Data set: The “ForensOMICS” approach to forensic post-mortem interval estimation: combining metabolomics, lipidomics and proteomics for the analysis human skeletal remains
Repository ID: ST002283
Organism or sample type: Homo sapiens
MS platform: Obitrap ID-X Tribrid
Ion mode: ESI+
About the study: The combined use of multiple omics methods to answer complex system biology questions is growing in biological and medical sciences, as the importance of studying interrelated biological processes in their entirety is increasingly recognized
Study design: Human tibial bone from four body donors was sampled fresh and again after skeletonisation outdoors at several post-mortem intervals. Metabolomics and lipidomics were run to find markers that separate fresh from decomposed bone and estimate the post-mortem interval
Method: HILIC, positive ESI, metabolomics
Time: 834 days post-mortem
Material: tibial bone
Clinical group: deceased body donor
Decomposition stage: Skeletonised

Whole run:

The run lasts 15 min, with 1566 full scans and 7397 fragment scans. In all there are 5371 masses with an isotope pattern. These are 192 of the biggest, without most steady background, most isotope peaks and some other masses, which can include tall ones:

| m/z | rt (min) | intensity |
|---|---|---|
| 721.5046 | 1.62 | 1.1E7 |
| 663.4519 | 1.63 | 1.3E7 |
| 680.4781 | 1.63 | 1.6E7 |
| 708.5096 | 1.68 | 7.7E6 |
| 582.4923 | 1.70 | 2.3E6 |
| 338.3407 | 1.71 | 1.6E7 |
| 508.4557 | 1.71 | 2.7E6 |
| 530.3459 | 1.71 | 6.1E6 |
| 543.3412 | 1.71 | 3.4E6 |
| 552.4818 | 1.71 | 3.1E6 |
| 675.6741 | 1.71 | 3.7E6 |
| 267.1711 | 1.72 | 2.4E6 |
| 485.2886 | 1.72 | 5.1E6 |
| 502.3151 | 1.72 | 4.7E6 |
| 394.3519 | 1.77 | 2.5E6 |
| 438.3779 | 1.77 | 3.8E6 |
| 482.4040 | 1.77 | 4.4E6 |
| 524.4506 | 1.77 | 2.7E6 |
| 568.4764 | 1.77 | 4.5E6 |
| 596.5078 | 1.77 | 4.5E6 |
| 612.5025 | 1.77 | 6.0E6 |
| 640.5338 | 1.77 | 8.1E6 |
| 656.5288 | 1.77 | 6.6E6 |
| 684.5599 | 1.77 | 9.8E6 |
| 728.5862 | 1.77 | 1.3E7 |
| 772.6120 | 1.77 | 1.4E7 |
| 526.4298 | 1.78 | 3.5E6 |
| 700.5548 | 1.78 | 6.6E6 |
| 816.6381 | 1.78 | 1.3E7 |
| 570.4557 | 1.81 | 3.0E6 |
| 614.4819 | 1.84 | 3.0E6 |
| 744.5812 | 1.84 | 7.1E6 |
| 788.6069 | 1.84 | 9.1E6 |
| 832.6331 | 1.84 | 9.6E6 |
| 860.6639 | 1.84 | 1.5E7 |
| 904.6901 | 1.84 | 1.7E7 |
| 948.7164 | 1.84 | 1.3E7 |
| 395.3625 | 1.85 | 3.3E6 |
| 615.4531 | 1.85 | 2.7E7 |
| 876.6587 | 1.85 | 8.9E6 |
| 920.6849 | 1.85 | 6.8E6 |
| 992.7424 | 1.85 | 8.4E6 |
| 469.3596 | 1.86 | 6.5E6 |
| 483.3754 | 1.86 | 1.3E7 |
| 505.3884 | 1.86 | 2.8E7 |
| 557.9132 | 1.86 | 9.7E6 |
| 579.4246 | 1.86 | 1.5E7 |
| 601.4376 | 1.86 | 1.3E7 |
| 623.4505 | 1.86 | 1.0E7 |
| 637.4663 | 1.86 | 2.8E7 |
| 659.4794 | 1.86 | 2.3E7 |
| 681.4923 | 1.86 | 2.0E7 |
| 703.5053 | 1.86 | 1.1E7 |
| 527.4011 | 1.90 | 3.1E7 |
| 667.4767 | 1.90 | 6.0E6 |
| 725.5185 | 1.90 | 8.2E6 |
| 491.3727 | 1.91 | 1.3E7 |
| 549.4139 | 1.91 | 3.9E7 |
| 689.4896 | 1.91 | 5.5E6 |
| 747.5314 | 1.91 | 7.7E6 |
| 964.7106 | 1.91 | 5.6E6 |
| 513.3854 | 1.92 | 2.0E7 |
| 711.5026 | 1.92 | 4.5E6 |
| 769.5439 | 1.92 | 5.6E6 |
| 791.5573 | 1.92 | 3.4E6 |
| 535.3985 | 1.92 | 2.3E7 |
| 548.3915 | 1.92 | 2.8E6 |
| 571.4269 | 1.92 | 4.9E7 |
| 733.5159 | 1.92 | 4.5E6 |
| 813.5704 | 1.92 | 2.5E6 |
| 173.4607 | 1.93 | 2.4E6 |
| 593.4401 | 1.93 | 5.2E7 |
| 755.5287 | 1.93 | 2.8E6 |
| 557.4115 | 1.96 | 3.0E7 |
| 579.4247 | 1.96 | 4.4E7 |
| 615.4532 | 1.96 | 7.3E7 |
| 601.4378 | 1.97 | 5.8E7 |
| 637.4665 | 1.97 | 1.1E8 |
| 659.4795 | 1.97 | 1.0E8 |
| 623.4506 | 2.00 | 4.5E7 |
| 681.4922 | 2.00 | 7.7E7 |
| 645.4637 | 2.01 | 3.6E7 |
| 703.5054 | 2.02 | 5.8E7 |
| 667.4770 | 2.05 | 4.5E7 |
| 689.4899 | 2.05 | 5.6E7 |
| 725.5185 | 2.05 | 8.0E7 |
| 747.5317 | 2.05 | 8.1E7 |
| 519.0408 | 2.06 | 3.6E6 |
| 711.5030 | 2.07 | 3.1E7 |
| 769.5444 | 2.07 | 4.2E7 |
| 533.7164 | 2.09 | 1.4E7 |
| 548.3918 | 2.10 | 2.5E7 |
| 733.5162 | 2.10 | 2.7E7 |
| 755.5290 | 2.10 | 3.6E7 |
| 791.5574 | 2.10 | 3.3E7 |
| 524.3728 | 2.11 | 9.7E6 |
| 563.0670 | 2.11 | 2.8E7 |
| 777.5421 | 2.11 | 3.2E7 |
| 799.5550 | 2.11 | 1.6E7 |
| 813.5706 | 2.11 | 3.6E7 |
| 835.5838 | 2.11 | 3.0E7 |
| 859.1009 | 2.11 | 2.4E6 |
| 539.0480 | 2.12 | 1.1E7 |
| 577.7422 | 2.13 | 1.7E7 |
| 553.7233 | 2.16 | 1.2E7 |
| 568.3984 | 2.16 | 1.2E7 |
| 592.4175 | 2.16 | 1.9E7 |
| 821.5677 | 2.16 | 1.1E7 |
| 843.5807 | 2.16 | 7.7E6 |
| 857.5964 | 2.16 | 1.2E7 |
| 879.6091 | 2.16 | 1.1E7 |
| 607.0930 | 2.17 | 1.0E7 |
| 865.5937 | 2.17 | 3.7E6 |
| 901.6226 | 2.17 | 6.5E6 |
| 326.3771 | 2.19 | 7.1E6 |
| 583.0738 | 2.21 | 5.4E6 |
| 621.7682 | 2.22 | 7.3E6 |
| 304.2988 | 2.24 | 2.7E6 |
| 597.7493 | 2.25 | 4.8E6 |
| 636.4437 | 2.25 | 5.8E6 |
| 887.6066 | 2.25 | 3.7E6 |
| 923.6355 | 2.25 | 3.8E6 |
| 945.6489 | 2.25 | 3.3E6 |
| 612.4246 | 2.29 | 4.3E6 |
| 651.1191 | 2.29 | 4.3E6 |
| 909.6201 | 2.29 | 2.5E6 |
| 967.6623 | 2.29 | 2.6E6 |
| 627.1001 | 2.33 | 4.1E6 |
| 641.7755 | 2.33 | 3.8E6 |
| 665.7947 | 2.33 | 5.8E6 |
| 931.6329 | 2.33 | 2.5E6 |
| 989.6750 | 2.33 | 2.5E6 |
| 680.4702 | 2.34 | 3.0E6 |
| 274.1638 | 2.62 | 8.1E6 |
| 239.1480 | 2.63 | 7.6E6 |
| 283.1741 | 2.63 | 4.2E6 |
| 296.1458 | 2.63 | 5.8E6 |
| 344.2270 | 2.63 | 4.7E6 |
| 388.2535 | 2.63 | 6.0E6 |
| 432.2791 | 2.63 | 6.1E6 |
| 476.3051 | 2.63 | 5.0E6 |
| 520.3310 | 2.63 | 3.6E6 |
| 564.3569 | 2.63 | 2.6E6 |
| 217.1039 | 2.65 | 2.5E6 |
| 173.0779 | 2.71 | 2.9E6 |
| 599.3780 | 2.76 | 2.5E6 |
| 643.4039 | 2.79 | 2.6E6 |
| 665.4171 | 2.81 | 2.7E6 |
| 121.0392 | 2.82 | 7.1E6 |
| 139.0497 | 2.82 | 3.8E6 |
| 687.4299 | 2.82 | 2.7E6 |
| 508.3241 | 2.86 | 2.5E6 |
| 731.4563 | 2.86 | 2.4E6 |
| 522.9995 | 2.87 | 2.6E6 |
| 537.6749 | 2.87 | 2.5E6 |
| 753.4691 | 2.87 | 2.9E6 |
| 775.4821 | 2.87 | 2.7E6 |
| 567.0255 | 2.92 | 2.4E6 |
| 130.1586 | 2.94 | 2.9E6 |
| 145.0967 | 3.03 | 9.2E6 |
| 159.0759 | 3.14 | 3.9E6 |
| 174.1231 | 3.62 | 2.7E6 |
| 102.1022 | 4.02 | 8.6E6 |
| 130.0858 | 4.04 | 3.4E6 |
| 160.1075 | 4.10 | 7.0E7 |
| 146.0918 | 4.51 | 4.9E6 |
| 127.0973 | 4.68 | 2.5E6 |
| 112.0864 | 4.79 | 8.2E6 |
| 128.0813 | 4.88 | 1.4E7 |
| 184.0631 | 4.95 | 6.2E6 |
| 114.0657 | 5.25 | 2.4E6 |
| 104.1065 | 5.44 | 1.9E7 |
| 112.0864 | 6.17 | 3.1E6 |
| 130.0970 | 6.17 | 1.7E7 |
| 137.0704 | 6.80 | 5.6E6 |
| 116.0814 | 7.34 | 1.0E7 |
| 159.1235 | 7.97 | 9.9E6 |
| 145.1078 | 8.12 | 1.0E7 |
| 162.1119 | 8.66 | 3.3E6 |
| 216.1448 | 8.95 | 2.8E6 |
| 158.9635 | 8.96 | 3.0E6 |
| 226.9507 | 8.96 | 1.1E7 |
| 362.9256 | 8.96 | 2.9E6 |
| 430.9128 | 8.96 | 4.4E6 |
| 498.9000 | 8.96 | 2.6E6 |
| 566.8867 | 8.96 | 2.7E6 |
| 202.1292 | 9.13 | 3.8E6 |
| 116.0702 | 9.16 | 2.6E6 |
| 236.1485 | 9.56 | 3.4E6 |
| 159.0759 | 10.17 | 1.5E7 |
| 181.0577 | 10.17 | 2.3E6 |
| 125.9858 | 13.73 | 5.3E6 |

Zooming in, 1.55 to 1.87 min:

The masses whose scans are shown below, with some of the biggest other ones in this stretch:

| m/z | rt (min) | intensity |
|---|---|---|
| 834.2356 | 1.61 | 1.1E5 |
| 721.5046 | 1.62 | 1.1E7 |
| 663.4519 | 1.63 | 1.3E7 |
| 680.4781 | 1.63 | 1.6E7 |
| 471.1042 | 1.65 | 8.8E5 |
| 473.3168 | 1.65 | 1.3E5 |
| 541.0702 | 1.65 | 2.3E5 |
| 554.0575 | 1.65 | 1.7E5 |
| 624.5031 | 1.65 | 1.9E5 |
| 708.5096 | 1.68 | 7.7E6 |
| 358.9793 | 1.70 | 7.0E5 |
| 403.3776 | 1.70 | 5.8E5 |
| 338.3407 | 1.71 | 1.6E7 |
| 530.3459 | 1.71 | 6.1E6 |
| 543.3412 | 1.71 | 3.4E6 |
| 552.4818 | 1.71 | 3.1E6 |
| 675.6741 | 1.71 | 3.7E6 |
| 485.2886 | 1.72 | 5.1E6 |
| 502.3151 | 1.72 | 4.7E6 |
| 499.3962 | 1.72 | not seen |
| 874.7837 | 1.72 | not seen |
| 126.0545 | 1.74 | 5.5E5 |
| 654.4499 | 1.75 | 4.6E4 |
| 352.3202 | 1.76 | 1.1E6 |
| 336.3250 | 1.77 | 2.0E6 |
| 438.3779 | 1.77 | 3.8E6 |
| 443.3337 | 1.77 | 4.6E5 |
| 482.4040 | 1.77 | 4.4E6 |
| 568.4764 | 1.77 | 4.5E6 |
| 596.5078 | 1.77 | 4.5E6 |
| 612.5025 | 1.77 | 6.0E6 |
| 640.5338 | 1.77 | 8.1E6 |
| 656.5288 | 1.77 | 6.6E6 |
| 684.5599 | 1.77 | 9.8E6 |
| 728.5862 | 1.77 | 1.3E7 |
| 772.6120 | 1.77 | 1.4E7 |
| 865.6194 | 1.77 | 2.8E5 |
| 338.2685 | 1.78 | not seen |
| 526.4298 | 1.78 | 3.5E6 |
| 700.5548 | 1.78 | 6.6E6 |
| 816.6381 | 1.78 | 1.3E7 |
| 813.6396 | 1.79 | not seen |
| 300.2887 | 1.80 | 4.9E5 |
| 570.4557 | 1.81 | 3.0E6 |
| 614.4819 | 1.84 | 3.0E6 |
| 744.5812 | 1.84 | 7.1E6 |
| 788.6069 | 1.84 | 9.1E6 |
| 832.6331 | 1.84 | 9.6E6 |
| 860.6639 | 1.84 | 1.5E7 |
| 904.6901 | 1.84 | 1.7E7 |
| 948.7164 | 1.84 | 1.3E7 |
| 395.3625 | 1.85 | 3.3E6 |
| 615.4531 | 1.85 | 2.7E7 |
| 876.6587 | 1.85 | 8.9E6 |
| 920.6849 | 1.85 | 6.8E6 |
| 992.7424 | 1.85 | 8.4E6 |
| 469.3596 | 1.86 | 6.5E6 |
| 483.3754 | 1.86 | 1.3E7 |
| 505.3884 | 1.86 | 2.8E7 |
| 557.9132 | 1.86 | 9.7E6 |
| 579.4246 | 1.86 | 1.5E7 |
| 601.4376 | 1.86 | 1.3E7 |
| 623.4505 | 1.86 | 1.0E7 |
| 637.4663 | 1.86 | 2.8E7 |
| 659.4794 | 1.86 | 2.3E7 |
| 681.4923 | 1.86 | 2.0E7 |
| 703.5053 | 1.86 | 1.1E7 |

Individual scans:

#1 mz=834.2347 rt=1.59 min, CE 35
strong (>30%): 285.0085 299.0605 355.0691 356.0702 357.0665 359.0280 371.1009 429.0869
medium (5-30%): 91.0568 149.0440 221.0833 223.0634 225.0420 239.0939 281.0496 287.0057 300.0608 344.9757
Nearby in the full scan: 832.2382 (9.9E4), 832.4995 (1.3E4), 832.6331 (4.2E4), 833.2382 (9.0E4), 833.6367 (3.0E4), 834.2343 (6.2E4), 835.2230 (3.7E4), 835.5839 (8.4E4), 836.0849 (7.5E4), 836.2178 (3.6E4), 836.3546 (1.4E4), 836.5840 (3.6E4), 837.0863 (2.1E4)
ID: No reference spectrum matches. Formula: undetermined.

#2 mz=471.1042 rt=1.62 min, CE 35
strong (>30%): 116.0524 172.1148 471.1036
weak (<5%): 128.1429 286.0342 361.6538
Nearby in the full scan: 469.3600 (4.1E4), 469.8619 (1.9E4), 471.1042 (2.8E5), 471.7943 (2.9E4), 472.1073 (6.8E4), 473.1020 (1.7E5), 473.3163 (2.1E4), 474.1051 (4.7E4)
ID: Likely aluminium adduct ion: AlC17H25O12Na+. Estimated probability 0.61.

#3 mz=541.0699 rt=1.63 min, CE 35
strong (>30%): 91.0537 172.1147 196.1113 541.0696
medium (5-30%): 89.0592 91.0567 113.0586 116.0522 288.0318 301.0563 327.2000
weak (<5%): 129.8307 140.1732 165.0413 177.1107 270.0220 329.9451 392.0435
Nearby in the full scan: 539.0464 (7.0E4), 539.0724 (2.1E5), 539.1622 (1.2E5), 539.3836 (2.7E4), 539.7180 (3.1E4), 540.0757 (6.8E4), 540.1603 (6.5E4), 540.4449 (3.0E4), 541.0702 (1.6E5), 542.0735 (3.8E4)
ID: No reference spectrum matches. Formula: undetermined.

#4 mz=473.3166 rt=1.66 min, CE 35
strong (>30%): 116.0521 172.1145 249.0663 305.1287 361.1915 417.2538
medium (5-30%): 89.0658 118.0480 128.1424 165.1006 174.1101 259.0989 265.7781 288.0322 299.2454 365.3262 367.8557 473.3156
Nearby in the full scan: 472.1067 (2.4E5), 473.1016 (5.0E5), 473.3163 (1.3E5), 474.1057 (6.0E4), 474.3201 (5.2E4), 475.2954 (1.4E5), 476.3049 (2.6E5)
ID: C29H46O3P+; most likely C29H45O3P as [M+H]+. No structure assigned. Estimated probability 0.88. Likely class: Benzene and substituted derivatives. A better scan would help confirm this. The spectrum may be mixed.
Fragment ions:
249.0663 = C13H14O3P+
305.1287 = C17H22O3P+
361.1915 = C21H30O3P+
417.2538 = C25H38O3P+ loss of C4H8
473.3156 = C29H46O3P+ precursor
Candidates for C29H45O3P [M+H]+, with the chance of each:
CC(C)(C)c1ccc(OP(C)(=O)Oc2ccc(C(C)(C)C)cc2C(C)(C)C)c(C(C)(C)C)c1 (0.22)
bis(2,4-ditert-butylphenyl) methyl phosphite, COP(Oc1ccc(C(C)(C)C)cc1C(C)(C)C)Oc1ccc(C(C)(C)C)cc1C(C)(C)C (0.12)
Cc1cc(C(C)(C)C)c(OP(O)Oc2ccc(C(C)(C)C)cc2C(C)(C)C)c(C(C)(C)C)c1 (0.10)
not listed (0.56)

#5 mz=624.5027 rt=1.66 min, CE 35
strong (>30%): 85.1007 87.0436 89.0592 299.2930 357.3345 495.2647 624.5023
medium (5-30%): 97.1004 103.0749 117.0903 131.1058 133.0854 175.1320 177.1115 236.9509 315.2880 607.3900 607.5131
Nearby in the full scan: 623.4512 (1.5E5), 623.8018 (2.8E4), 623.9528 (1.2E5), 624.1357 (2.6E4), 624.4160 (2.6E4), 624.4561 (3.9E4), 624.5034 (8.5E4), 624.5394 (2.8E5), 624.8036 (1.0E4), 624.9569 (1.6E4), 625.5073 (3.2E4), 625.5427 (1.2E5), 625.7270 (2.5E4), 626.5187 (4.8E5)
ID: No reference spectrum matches. Formula candidates: C33H70NO9+, score 0.54. If C33H70NO9+: assigned product ions: 357.3345 C22H45O3+, 315.2880 C19H39O3+, 299.2930 C19H39O2+, 175.1320 C9H19O3+, 131.1058 C7H15O2+, 117.0903 C6H13O2+, 103.0749 C5H11O2+, 97.1004 C7H13+, 87.0436 C4H7O2+, 85.1007 C6H13+. The spectrum may be mixed.

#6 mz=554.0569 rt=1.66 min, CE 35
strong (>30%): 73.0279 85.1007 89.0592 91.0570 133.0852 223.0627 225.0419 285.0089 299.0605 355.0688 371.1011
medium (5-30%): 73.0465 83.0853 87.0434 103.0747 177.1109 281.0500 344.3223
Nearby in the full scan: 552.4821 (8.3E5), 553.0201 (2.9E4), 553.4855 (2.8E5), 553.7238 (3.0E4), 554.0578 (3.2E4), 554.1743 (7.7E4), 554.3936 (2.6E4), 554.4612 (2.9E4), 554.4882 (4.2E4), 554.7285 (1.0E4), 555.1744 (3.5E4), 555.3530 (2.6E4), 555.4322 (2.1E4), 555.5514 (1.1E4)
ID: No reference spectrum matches. Formula: undetermined. The spectrum may be mixed.

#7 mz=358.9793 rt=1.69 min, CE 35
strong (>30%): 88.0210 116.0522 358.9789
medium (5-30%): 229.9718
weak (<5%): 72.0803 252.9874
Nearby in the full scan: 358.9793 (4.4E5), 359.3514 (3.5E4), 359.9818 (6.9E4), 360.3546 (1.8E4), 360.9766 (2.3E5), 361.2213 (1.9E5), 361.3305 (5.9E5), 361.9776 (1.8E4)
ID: Likely aluminium adduct ion: AlC15H8O7S+. Estimated probability 0.62.

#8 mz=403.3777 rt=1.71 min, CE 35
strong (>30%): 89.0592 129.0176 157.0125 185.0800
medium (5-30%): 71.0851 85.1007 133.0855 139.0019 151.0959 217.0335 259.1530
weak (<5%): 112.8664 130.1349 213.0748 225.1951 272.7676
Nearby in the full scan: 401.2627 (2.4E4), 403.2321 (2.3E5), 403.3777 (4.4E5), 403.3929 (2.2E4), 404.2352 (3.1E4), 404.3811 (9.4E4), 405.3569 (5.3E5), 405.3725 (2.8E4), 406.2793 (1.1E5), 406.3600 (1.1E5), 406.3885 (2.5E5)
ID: C24H51O4+; most likely C24H50O4 as [M+H]+. No structure assigned.

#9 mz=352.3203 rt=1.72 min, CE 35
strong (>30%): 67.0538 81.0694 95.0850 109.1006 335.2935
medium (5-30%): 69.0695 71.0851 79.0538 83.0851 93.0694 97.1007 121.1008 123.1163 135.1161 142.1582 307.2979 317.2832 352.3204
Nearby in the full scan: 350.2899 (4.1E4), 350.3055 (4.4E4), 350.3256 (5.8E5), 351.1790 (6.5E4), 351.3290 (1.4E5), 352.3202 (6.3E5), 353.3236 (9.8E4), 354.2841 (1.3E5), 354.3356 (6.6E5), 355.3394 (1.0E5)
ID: C22H42NO2+; most likely C22H38O2 as [M+NH4]+. No structure assigned. Estimated probability 0.90. Likely class: Fatty Acyls.
Fragment ions:
67.0538 = C5H7+
69.0695 = C5H9+
71.0851 = C5H11+
79.0538 = C6H7+
81.0694 = C6H9+
83.0851 = C6H11+
93.0694 = C7H9+
95.0850 = C7H11+
97.1007 = C7H13+
109.1006 = C8H13+
121.1008 = C9H13+
123.1163 = C9H15+
135.1161 = C10H15+
307.2979 = C21H39O+ loss of CH3NO
317.2832 = C22H37O+ loss of H2O + NH3
335.2935 = C22H39O2+ loss of NH3
352.3204 = C22H42NO2+ precursor

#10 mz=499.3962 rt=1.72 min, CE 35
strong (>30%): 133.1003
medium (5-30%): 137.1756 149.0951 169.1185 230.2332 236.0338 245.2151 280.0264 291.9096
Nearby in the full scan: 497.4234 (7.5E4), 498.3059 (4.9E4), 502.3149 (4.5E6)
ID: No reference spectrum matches. Formula: undetermined.

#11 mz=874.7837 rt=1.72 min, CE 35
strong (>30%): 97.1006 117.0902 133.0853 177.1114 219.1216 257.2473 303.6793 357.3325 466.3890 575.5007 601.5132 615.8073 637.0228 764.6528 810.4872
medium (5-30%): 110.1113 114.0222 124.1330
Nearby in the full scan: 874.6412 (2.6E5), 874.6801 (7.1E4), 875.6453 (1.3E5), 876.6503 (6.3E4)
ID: C55H104NO6+; most likely C55H100O6 as [M+NH4]+. No structure assigned.

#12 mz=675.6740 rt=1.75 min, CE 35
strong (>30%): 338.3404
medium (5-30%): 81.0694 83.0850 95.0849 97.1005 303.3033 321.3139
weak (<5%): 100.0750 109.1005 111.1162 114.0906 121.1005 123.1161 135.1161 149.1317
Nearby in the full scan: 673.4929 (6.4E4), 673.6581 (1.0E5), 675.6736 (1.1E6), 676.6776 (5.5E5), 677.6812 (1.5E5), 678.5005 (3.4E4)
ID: The ion is C44H87N2O2+. Estimated probability 0.99. Likely class: Fatty Acyls.
Fragment ions:
81.0694 = C6H9+
83.0850 = C6H11+
95.0849 = C7H11+
97.1005 = C7H13+
109.1005 = C8H13+
121.1005 = C9H13+
135.1161 = C10H15+
303.3033 = C22H39+
321.3139 = C22H41O+
338.3404 = C22H44NO+

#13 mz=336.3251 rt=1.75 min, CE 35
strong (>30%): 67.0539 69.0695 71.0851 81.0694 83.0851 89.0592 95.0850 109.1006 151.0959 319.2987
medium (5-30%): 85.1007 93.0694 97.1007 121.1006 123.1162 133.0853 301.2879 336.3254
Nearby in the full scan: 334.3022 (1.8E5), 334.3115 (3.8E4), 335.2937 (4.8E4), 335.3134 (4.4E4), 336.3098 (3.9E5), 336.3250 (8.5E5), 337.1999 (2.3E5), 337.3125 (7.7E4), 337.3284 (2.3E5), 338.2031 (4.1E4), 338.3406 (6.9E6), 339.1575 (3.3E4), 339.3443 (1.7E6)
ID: Best ion formula, uncertain: C22H42NO+. Estimated probability 0.87.
Fragment ions:
67.0539 = C5H7+
69.0695 = C5H9+
71.0851 = C5H11+
81.0694 = C6H9+
83.0851 = C6H11+
85.1007 = C6H13+
93.0694 = C7H9+
95.0850 = C7H11+
97.1007 = C7H13+
109.1006 = C8H13+
121.1006 = C9H13+
123.1162 = C9H15+
301.2879 = C22H37+ loss of H2O + NH3
319.2987 = C22H39O+ loss of NH3
336.3254 = C22H42NO+ precursor

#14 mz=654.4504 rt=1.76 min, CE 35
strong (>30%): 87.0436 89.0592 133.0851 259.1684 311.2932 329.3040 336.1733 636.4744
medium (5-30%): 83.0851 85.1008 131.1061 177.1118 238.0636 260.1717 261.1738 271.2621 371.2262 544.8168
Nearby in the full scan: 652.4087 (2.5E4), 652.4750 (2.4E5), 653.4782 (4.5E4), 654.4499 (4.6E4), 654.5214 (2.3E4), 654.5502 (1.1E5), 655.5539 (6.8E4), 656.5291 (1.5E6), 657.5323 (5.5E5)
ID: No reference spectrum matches. Formula: undetermined. The spectrum may be mixed.

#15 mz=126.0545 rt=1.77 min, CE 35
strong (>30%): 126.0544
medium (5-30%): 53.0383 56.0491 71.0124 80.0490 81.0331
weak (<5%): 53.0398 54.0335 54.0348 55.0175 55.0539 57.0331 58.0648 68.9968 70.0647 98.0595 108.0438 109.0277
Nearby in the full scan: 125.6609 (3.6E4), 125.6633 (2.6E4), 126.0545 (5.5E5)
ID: C6H8NO2+; most likely C6H7NO2 as [M+H]+. No structure assigned. Estimated probability 0.99.
Fragment ions:
53.0383 = C4H5+ loss of C2H3NO2
54.0335 = C3H4N+ loss of C3H4O2
55.0175 = C3H3O+ loss of C3H5NO
55.0539 = C4H7+ loss of C2HNO2
56.0491 = C3H6N+ loss of C3H2O2
57.0331 = C3H5O+ loss of C3H3NO
68.9968 = C3HO2+ loss of C3H7N
70.0647 = C4H8N+ loss of C2O2
71.0124 = C3H3O2+ loss of C3H5N
80.0490 = C5H6N+ loss of CH2O2
81.0331 = C5H5O+ loss of CH3NO
98.0595 = C5H8NO+ loss of CO
108.0438 = C6H6NO+ loss of H2O
109.0277 = C6H5O2+ loss of NH3
126.0544 = C6H8NO2+ precursor
Candidates for C6H7NO2 [M+H]+, with the chance of each:
2-methyl-4H-1,4-oxazepin-5-one, CC1=CNC(=O)C=CO1 (0.06)
Cc1occc(=O)c1N (in silico) (0.04)
Cc1c(N)occc1=O (in silico) (0.03)
not listed (0.87)

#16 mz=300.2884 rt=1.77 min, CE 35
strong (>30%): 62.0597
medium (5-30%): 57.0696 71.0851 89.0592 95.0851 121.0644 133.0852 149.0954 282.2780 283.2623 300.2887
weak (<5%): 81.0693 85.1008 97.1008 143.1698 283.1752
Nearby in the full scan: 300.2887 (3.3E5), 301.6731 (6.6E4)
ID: Palmitoylethanolamide, C18H37NO2, [M+H]+, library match (level 2). SMILES C(CCCCC)CCCCCCCCCC(=O)NCCO Chain, branch and double-bond positions are not determined. Belongs to Organic acids and derivatives > Carboximidic acids and derivatives.
Fragment ions:
57.0696 = C4H9+
62.0597 = C2H8NO+
71.0851 = C5H11+
81.0693 = C6H9+
85.1008 = C6H13+
95.0851 = C7H11+
97.1008 = C7H13+
282.2780 = C18H36NO+ loss of H2O
283.2623 = C18H35O2+ loss of NH3
300.2887 = C18H38NO2+ precursor

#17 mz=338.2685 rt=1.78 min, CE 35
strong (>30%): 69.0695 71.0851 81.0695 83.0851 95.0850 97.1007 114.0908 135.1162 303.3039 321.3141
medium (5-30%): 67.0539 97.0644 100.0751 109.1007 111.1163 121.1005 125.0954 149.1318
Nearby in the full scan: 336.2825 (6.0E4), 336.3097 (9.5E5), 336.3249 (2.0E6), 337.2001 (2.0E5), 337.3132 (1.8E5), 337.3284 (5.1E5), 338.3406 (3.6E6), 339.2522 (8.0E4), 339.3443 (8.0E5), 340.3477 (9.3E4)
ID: The ion is C20H36NO3+. Estimated probability 0.99.
Fragment ions:
67.0539 = C5H7+
69.0695 = C5H9+
71.0851 = C5H11+
81.0695 = C6H9+
83.0851 = C6H11+
95.0850 = C7H11+
97.0644 = C6H9O+
97.1007 = C7H13+
100.0751 = C5H10NO+
109.1007 = C8H13+
111.1163 = C8H15+
114.0908 = C6H12NO+
121.1005 = C9H13+
125.0954 = C8H13O+
135.1162 = C10H15+
149.1318 = C11H17+

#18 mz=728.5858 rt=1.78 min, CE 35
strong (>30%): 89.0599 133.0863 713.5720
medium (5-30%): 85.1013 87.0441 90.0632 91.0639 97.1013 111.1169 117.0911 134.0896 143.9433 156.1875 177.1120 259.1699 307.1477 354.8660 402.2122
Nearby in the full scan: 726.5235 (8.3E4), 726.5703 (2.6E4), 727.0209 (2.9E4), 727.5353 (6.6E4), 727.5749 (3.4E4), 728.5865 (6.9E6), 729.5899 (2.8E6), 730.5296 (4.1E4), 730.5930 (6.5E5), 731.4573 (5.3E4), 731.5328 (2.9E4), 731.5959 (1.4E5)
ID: The ion is C38H82NO11+. A better scan would help confirm this.

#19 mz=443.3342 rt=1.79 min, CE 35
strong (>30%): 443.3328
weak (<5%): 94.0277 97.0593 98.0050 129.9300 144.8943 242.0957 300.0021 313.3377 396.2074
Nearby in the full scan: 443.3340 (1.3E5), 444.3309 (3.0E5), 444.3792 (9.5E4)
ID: Best ion formula, uncertain: C23H48NaO6+. This ion alone may not settle the call.

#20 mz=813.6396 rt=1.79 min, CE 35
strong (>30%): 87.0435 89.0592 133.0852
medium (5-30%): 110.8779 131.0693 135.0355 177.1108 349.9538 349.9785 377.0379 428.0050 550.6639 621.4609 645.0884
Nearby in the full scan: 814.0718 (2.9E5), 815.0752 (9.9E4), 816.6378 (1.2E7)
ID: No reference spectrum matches. Formula: undetermined.

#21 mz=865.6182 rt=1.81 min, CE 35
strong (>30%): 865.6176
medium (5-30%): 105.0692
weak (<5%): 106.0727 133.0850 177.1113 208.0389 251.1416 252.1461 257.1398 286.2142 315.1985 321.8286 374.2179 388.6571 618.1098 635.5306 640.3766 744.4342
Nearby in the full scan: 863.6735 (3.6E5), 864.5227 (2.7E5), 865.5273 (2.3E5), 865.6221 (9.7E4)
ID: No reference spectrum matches. Formula: undetermined. The spectrum may be mixed.

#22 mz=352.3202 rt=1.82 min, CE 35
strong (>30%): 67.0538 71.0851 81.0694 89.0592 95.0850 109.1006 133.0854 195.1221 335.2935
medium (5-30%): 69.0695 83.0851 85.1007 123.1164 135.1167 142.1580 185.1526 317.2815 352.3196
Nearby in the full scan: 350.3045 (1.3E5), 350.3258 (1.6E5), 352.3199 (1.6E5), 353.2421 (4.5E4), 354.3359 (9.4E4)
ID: The ion is C22H42NO2+. Estimated probability 0.93.
Fragment ions:
67.0538 = C5H7+
69.0695 = C5H9+
71.0851 = C5H11+
81.0694 = C6H9+
83.0851 = C6H11+
85.1007 = C6H13+
95.0850 = C7H11+
109.1006 = C8H13+
123.1164 = C9H15+
135.1167 = C10H15+
185.1526 = C11H21O2+
317.2815 = C22H37O+ loss of H2O + NH3
335.2935 = C22H39O2+ loss of NH3
352.3196 = C22H42NO2+ precursor

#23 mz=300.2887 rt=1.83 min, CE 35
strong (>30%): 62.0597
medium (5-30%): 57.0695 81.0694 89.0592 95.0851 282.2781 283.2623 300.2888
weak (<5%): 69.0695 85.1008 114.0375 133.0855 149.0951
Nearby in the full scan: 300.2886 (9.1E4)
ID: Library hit: Palmitoylethanolamide; C18H37NO2; [M+H]+; CCCCCCCCCCCCCCCC(=O)NCCO. Chain, branch and double-bond positions are not determined. Class: Carboximidic acids and derivatives.
Fragment ions:
57.0695 = C4H9+
62.0597 = C2H8NO+
69.0695 = C5H9+
81.0694 = C6H9+
85.1008 = C6H13+
95.0851 = C7H11+
282.2781 = C18H36NO+ loss of H2O
283.2623 = C18H35O2+ loss of NH3
300.2888 = C18H38NO2+ precursor

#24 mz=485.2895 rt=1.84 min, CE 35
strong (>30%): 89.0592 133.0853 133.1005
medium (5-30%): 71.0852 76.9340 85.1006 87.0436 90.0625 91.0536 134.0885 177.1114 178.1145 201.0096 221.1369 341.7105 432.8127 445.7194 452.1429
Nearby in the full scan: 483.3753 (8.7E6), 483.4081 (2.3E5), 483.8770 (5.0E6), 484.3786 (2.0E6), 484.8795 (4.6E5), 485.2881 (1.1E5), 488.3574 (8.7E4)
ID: [M+H]+ of C29H40O6; best candidate, uncertain: CCCc1ccc(C2OC(C(O)CO)C3OC(c4ccc(CCC)cc4)OC(CCC)C3O2)cc1. Estimated probability 0.64. Likely class: Benzene and substituted derivatives. The spectrum may be mixed.
Fragment ions:
71.0852 = C5H11+
85.1006 = C6H13+
87.0436 = C4H7O2+
91.0536 = C7H7+
133.1005 = C10H13+
Candidates for C29H40O6 [M+H]+, with the chance of each:
CCCc1ccc(C2OC(C(O)CO)C3OC(c4ccc(CCC)cc4)OC(CCC)C3O2)cc1 (0.64)
not listed (0.36)

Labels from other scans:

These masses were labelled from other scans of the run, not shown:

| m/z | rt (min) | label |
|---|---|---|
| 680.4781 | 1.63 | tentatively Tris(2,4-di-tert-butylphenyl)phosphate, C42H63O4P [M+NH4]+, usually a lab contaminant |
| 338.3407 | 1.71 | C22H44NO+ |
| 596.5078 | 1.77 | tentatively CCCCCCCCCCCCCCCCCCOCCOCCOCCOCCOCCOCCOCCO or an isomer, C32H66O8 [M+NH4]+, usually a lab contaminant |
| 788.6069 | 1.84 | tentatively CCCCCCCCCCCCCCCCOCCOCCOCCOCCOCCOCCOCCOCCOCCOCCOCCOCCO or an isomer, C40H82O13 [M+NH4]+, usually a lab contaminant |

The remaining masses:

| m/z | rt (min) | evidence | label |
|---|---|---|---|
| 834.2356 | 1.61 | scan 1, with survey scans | probably an isotope peak of 832.2379 |
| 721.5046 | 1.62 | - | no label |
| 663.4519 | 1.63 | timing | probably [M+H]+ of the molecule that gives 680.4781 (tentatively Tris(2,4-di-tert-butylphenyl)phosphate), usually a lab contaminant |
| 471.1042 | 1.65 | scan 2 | probably an aluminium adduct ion |
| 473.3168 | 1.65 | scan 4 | probably C29H45O3P [M+H]+ (the spectrum may be mixed) |
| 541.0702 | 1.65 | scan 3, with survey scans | probably an isotope peak of 539.0725 |
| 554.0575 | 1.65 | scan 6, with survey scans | probably an isotope peak of 553.7235 |
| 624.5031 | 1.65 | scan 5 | no label |
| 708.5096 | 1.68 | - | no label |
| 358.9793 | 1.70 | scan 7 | probably an aluminium adduct ion |
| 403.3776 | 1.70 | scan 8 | probably C24H50O4 [M+H]+ |
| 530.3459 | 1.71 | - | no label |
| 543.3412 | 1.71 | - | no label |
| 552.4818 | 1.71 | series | likely a PEG-type polymer or detergent, one of a series 44.026 Da apart in neutral mass |
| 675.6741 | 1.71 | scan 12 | C44H87N2O2+ |
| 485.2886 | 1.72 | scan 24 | tentatively CCCc1ccc(C2OC(C(O)CO)C3OC(c4ccc(CCC)cc4)OC(CCC)C3O2)cc1, C29H40O6 [M+H]+ (the spectrum may be mixed) |
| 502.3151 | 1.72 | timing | probably [M+NH4]+ of the molecule that gives 485.2886 (C29H40O6) |
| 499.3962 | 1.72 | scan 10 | no label |
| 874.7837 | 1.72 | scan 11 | probably C55H100O6 [M+NH4]+ (not in the survey scan, so doubtful) |
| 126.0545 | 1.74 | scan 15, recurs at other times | probably C6H7NO2 [M+H]+ (perhaps background, or a peak's tail) |
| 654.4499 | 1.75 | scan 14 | no label |
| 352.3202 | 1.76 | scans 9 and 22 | probably C22H38O2 [M+NH4]+ |
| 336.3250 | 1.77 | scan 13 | tentatively C22H42NO+ |
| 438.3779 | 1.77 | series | likely a PEG-type polymer or detergent, one of a series 44.026 Da apart in neutral mass |
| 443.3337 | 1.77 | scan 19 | tentatively C23H48NaO6+ |
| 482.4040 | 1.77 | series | likely a PEG-type polymer or detergent, one of a series 44.026 Da apart in neutral mass |
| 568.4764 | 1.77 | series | likely a PEG-type polymer or detergent, one of a series 44.026 Da apart in neutral mass |
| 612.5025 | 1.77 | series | likely a PEG-type polymer or detergent, one of a series 44.026 Da apart in neutral mass |
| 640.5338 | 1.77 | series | likely a PEG-type polymer or detergent, one of a series 44.026 Da apart in neutral mass |
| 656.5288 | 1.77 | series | likely a PEG-type polymer or detergent, one of a series 44.026 Da apart in neutral mass |
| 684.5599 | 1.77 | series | likely a PEG-type polymer or detergent, one of a series 44.026 Da apart in neutral mass |
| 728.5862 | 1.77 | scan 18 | probably C38H82NO11+, in a PEG-type series, so probably a contaminant |
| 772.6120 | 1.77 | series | likely a PEG-type polymer or detergent, one of a series 44.026 Da apart in neutral mass |
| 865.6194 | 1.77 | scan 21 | no label |
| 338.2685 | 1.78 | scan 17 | C20H36NO3+ (not in the survey scan, so doubtful) |
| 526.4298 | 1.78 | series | likely a PEG-type polymer or detergent, one of a series 44.026 Da apart in neutral mass |
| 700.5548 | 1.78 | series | likely a PEG-type polymer or detergent, one of a series 44.026 Da apart in neutral mass |
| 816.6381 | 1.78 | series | likely a PEG-type polymer or detergent, one of a series 44.026 Da apart in neutral mass |
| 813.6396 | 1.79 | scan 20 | no label |
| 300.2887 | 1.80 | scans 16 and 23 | putatively Palmitoylethanolamide or an isomer, C18H37NO2 [M+H]+ |
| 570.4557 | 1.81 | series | likely a PEG-type polymer or detergent, one of a series 44.026 Da apart in neutral mass |
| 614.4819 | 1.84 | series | likely a PEG-type polymer or detergent, one of a series 44.026 Da apart in neutral mass |
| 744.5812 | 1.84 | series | likely a PEG-type polymer or detergent, one of a series 44.026 Da apart in neutral mass |
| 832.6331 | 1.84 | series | likely a PEG-type polymer or detergent, one of a series 44.026 Da apart in neutral mass |
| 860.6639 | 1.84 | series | likely a PEG-type polymer or detergent, one of a series 44.026 Da apart in neutral mass |
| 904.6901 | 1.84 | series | likely a PEG-type polymer or detergent, one of a series 44.026 Da apart in neutral mass |
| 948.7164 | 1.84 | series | likely a PEG-type polymer or detergent, one of a series 44.026 Da apart in neutral mass |
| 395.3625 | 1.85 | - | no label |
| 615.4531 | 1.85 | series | likely a PEG-type polymer or detergent, one of a series 44.026 Da apart in neutral mass |
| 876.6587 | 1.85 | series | likely a PEG-type polymer or detergent, one of a series 44.026 Da apart in neutral mass |
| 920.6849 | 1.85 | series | likely a PEG-type polymer or detergent, one of a series 44.026 Da apart in neutral mass |
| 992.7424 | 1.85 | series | likely a PEG-type polymer or detergent, one of a series 44.026 Da apart in neutral mass |
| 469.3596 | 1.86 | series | likely a PEG-type polymer or detergent, one of a series 44.026 Da apart in neutral mass |
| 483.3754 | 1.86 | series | likely a PEG-type polymer or detergent, one of a series 44.026 Da apart in neutral mass |
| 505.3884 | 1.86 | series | likely a PEG-type polymer or detergent, one of a series 44.026 Da apart in neutral mass |
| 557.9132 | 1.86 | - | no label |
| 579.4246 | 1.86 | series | likely a PEG-type polymer or detergent, one of a series 44.026 Da apart in neutral mass |
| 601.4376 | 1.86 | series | likely a PEG-type polymer or detergent, one of a series 44.026 Da apart in neutral mass |
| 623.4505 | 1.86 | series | likely a PEG-type polymer or detergent, one of a series 44.026 Da apart in neutral mass |
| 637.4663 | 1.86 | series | likely a PEG-type polymer or detergent, one of a series 44.026 Da apart in neutral mass |
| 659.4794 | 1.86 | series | likely a PEG-type polymer or detergent, one of a series 44.026 Da apart in neutral mass |
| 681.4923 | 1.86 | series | likely a PEG-type polymer or detergent, one of a series 44.026 Da apart in neutral mass |
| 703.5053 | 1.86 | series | likely a PEG-type polymer or detergent, one of a series 44.026 Da apart in neutral mass |

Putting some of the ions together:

- At 1.63 min, 2 masses probably come from one molecule, tentatively Tris(2,4-di-tert-butylphenyl)phosphate (C42H63O4P), usually a lab contaminant: 680.4781 [M+NH4]+ and 663.4519 [M+H]+.
- At 1.72 min, 2 masses probably come from one molecule, tentatively CCCc1ccc(C2OC(C(O)CO)C3OC(c4ccc(CCC)cc4)OC(CCC)C3O2)cc1 (C29H40O6): 485.2886 [M+H]+ and 502.3151 [M+NH4]+.